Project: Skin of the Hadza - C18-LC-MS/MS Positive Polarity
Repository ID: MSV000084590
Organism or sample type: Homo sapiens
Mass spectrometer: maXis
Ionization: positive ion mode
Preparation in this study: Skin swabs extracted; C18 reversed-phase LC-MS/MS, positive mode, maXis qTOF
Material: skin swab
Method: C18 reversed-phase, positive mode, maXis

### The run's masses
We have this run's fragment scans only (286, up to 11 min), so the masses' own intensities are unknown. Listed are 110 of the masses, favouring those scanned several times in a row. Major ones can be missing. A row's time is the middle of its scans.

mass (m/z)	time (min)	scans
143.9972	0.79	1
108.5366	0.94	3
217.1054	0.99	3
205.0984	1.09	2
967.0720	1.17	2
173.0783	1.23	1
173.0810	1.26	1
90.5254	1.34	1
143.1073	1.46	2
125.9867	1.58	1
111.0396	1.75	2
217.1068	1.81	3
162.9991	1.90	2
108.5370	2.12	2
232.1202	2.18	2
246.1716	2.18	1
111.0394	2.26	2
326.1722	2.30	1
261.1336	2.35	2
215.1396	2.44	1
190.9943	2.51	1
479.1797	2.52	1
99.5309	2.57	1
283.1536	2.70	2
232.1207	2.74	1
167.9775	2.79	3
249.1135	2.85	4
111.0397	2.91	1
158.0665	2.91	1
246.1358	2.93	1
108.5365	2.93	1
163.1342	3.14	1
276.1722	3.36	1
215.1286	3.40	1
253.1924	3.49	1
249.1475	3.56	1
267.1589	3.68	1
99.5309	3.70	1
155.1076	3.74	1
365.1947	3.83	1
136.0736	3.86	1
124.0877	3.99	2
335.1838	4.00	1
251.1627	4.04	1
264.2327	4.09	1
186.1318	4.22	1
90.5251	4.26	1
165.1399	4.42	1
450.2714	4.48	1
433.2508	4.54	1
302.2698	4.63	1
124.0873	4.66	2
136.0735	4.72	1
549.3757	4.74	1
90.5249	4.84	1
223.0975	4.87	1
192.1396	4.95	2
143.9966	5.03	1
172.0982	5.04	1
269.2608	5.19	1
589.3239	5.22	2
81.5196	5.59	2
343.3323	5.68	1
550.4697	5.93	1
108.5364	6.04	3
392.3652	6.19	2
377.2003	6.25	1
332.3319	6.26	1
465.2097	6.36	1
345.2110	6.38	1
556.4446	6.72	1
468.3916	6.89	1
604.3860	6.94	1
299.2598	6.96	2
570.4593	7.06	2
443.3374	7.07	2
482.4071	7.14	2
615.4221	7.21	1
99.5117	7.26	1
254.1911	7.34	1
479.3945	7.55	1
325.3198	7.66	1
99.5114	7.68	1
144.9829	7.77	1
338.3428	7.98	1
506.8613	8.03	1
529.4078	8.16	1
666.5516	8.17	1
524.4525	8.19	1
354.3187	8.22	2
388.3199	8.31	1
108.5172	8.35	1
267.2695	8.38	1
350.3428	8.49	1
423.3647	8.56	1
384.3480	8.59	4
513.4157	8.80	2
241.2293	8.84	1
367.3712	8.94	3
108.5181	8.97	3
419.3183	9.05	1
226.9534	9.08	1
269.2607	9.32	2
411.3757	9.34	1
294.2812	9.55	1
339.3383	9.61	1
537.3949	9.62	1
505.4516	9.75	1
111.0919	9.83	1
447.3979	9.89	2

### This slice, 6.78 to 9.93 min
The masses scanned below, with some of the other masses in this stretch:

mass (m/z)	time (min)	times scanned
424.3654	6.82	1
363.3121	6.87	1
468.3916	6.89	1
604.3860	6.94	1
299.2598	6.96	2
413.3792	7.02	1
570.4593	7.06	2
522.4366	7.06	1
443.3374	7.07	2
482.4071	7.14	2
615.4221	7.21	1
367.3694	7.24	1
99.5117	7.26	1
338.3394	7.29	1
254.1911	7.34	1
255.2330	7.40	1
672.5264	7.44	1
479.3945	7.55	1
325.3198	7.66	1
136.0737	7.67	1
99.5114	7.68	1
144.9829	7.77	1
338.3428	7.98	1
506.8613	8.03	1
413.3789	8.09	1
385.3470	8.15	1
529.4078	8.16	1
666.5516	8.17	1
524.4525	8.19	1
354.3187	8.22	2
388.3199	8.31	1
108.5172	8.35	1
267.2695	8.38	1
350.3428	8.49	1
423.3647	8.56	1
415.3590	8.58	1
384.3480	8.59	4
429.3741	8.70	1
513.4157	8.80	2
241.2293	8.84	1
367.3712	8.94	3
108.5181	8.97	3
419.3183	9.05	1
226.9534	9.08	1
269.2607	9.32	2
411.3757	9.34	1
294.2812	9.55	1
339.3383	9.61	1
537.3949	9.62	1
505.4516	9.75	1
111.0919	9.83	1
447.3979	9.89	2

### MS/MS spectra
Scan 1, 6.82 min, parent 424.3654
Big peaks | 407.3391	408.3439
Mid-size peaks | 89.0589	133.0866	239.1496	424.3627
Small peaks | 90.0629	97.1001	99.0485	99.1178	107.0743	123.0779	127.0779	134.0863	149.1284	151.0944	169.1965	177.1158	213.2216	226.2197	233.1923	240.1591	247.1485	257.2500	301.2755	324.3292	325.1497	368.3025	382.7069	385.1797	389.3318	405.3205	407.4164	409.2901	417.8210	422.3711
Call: Neutral losses: NH3 to 407.3391. Fragment formulas: 407.3391 C22H47O6+, 239.1496 C10H23O6+. Likely Laureth-5, CCCCCCCCCCCCOCCOCCOCCOCCOCCO or a close isomer (C22H46O6, [M+NH4]+). Likely class: Organooxygen compounds.

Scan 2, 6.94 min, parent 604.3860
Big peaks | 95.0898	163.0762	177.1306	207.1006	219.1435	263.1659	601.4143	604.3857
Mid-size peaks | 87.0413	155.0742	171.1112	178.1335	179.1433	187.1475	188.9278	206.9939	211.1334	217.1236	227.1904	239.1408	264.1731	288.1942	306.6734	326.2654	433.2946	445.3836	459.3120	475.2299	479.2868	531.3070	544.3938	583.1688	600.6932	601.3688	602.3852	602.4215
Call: Assigned product ions: 263.1659 C16H23O3+, 163.0762 C10H11O2+. Ion formula probably C34H54NO8+. Likely class: Benzene and substituted derivatives.

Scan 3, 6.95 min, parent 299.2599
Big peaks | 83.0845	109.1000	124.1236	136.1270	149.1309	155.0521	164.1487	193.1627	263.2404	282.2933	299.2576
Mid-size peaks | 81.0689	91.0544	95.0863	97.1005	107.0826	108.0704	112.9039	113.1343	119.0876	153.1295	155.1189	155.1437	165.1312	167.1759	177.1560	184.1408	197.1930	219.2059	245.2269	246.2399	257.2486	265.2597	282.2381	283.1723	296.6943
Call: Neutral losses: 2 H2O to 263.2404, C2H2O to 257.2486, 3 H2O to 245.2269. Fragment formulas: 155.1437 C10H19O+, 97.1005 C7H13+, 91.0544 C7H7+, 83.0845 C6H11+. Ion formula probably C18H35O3+. Some main peaks are unassigned, so the spectrum may be mixed.

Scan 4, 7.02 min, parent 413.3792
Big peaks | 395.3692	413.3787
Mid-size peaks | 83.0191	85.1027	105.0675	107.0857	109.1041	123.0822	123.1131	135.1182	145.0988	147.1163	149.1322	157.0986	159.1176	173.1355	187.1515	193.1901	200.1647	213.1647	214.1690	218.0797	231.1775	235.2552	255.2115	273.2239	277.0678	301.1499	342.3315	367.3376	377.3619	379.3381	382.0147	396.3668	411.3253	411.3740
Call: Neutral losses: H2O to 395.3692, C2H6O to 367.3376. Fragment formulas: 395.3692 C29H47+, 273.2239 C19H29O+, 213.1647 C16H21+, 159.1176 C12H15+. The ion is C29H49O+.

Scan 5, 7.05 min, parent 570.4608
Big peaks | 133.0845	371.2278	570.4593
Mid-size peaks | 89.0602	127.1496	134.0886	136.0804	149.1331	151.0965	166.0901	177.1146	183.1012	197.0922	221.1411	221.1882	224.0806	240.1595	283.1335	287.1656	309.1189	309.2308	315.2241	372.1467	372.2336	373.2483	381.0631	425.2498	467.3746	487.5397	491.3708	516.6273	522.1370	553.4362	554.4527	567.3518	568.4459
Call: Neutral losses: NH3 to 553.4362. Ion formula probably C29H64NO9+. This spectrum alone may not be enough to confirm it.

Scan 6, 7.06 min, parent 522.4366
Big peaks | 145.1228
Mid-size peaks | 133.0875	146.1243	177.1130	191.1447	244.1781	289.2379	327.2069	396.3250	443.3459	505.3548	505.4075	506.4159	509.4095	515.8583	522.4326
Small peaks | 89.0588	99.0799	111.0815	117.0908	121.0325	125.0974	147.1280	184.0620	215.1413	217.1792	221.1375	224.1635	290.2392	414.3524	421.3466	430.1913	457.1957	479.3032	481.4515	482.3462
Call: Neutral losses: NH3 to 505.4075. Tentative formulas, best first: C28H60NO7+ 0.60. Top candidate: [M+NH4]+ of C28H56O7. Under C28H60NO7+: peaks explained: 505.4075 C28H57O7+, 289.2379 C16H33O4+, 145.1228 C8H17O2+. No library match.

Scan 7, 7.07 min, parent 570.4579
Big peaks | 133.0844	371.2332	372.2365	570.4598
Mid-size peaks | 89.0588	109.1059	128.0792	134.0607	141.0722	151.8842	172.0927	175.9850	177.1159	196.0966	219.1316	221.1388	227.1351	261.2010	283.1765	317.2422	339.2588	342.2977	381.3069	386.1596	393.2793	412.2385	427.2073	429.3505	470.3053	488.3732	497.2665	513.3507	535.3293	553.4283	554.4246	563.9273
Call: Neutral losses: NH3 to 553.4283. Ion formula probably C29H64NO9+. This spectrum alone may not be enough to confirm it.

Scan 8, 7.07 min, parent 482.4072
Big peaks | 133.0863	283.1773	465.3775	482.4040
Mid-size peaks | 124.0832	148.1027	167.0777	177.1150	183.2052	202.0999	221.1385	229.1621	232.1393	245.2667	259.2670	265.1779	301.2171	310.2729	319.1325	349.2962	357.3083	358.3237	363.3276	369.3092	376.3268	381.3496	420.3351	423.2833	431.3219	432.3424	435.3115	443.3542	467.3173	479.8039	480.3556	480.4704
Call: Ion formula probably C25H56NO7+. This scan alone may not settle the call.

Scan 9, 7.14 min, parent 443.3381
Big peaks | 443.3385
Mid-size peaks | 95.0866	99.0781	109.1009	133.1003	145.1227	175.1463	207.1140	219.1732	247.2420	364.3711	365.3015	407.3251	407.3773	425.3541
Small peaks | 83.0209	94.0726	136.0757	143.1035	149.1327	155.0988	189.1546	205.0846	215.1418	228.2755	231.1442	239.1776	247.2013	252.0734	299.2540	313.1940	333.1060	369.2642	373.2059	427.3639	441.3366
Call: Ion formula probably C23H48NaO6+. Another ion of the same compound would help confirm this.

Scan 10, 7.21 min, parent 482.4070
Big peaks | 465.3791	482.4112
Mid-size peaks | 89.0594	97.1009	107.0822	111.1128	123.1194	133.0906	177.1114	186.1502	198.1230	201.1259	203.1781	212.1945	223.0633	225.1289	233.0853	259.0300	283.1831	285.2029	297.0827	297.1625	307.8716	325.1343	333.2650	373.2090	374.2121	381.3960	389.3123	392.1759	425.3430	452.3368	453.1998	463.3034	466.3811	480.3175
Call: Neutral losses: NH3 to 465.3791. The ion is C25H56NO7+. This scan alone may not settle the call. Some main peaks are unassigned, so the spectrum may be mixed.

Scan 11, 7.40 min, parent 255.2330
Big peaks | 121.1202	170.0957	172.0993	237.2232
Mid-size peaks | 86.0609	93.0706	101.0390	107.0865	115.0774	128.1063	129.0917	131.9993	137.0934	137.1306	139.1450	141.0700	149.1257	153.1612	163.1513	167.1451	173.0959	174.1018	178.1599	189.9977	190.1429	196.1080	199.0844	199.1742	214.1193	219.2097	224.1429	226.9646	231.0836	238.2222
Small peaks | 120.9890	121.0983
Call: Neutral losses: H2O to 237.2232. Fragments: 237.2232 C16H29O+, 219.2097 C16H27+, 129.0917 C7H13O2+. Ion formula probably C16H31O2+. Some main peaks are unassigned, so the spectrum may be mixed.

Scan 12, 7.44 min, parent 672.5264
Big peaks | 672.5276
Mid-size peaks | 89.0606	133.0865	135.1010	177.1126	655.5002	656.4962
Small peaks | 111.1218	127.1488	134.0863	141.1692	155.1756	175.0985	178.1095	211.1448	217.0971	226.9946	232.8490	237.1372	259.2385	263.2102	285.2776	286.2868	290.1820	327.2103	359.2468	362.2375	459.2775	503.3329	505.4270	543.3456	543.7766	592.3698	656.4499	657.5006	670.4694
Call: Neutral losses: NH3 to 655.5002. Assigned ions: 655.5002 C34H71O11+, 177.1126 C8H17O4+, 133.0865 C6H13O3+, 89.0606 C4H9O2+. Ion formula probably C34H74NO11+.

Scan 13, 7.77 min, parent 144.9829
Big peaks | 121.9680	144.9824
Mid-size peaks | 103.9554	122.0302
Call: Probably not a sample metabolite as such: iron adduct ion, FeC3H7NO2+. This scan alone may not settle the call.

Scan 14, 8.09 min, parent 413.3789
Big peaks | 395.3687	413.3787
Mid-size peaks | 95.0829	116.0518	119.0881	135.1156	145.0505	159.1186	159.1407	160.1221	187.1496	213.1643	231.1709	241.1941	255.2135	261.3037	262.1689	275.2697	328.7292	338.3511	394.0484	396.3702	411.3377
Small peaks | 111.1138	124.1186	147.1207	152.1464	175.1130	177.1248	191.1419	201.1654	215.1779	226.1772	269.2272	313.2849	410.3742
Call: Neutral losses: H2O to 395.3687. The ion is C29H49O+.

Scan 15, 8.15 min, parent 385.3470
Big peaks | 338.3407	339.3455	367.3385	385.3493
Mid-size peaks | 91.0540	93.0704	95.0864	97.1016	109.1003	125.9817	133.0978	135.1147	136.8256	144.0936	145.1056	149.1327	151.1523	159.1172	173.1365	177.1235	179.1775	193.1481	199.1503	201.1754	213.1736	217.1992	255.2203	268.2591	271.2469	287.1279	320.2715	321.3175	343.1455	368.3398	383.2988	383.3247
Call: Neutral losses: H2O to 367.3385. Fragments: 367.3385 C27H43+, 159.1172 C12H15+, 109.1003 C8H13+. Ion formula probably C27H45O+. Some main peaks are unassigned, so the spectrum may be mixed.

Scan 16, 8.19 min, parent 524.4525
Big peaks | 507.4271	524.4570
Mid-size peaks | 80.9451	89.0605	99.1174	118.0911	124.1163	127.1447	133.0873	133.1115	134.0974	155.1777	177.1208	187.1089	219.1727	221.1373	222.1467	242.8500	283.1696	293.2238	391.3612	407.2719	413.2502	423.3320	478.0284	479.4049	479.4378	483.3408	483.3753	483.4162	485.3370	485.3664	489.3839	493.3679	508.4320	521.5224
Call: Neutral losses: NH3 to 507.4271. Fragments: 507.4271 C28H59O7+, 423.3320 C22H47O7+, 391.3612 C26H47O2+, 99.1174 C7H15+. Ion formula probably C28H62NO7+.

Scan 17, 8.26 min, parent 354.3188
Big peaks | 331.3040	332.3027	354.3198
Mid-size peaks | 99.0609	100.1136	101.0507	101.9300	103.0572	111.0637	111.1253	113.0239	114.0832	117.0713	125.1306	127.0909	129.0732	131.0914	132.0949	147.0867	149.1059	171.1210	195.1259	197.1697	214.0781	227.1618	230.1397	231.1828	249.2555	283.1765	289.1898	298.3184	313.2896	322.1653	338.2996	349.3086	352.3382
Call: Small ions: 117.0713 C9H9+, 113.0239 C5H5O3+, 100.1136 C6H14N+. No confident formula. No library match.

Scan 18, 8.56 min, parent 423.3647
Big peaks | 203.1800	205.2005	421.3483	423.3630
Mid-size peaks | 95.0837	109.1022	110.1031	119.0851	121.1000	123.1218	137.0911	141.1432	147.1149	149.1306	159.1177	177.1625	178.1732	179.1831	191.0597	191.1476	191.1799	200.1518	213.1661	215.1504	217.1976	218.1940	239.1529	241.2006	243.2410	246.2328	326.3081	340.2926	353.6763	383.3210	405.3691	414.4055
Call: Assigned product ions: 217.1976 C16H25+, 203.1800 C15H23+, 159.1177 C12H15+, 109.1022 C8H13+. Ion formula probably C30H47O+. Some main peaks are unassigned, so the spectrum may be mixed.

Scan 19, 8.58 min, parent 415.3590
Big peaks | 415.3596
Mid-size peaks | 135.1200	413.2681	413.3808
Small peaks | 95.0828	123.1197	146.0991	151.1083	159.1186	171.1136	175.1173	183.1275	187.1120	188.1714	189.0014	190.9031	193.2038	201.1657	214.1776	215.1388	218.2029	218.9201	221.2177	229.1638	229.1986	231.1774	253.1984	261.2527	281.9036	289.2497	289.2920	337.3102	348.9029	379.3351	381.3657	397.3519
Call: Neutral losses: C6H6 to 337.3102. Fragments: 379.3351 C28H43+, 337.3102 C22H41O2+, 201.1657 C15H21+, 159.1186 C12H15+. Ion formula probably C28H47O2+.

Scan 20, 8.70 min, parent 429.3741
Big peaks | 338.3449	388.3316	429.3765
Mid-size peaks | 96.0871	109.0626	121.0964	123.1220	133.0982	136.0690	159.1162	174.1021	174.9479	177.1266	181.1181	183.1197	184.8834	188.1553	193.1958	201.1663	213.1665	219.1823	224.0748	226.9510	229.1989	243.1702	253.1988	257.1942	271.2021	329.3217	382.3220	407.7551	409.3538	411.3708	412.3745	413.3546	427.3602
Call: Fragment formulas: 193.1958 C14H25+, 177.1266 C12H17O+, 159.1162 C12H15+. Ion formula probably C29H49O2+. Some main peaks are unassigned, so the spectrum may be mixed.

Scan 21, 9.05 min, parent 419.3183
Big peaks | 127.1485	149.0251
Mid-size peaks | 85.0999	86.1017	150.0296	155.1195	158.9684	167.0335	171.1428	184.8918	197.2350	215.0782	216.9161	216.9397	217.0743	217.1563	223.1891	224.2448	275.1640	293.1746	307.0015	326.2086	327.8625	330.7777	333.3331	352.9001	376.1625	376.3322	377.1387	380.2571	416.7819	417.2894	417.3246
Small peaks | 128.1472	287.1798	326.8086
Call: Fragments: 293.1746 C17H25O4+, 275.1640 C17H23O3+, 167.0335 C8H7O4+, 149.0251 C8H5O3+, 127.1485 C9H19+. Ion formula probably C26H43O4+. Some main peaks are unassigned, so the spectrum may be mixed.

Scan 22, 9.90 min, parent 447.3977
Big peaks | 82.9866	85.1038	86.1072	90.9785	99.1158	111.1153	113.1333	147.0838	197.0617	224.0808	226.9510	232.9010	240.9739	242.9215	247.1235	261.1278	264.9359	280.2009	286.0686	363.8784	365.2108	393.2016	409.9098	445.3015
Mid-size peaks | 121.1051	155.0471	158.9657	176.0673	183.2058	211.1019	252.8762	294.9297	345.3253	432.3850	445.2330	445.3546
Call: Small ions: 113.1333 C8H17+, 99.1158 C7H15+. No confident formula. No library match.

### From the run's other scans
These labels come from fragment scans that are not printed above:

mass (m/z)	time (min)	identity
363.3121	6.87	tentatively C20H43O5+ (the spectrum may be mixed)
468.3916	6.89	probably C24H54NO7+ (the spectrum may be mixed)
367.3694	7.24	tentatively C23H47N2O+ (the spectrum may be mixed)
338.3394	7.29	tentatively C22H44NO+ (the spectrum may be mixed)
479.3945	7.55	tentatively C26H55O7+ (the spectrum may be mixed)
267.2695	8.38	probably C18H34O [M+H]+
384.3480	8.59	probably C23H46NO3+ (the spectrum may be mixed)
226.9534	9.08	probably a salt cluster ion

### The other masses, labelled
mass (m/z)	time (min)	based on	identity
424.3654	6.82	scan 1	likely Laureth-5 or an isomer, C22H46O6 [M+NH4]+, usually a lab contaminant
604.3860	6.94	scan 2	tentatively C34H54NO8+
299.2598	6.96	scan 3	tentatively C18H35O3+ (the spectrum may be mixed)
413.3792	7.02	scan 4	probably C29H49O+
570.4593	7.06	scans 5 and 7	tentatively C29H64NO9+
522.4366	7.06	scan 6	unassigned
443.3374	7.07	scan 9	tentatively C23H48NaO6+
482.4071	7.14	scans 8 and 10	tentatively C25H56NO7+
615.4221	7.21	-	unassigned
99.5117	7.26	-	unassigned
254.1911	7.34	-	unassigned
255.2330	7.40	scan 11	tentatively C16H31O2+ (the spectrum may be mixed)
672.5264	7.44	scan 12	tentatively C34H74NO11+
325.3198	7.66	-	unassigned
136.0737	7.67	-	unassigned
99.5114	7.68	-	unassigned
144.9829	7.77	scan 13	probably an iron adduct ion
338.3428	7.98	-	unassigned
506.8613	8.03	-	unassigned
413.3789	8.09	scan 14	probably C29H49O+
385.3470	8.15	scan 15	tentatively C27H45O+ (the spectrum may be mixed)
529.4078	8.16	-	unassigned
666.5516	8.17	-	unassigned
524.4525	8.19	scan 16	tentatively C28H62NO7+
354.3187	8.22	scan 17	unassigned
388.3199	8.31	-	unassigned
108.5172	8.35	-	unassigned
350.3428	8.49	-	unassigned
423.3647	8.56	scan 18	tentatively C30H47O+ (the spectrum may be mixed)
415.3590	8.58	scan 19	tentatively C28H47O2+
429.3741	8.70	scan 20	tentatively C29H49O2+ (the spectrum may be mixed)
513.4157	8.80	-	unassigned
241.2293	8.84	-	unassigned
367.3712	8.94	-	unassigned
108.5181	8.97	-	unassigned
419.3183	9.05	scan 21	tentatively C26H43O4+ (the spectrum may be mixed)
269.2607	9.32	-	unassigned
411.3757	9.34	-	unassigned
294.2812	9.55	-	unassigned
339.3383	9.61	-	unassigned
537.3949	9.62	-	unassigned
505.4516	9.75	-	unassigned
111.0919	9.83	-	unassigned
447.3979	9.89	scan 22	unassigned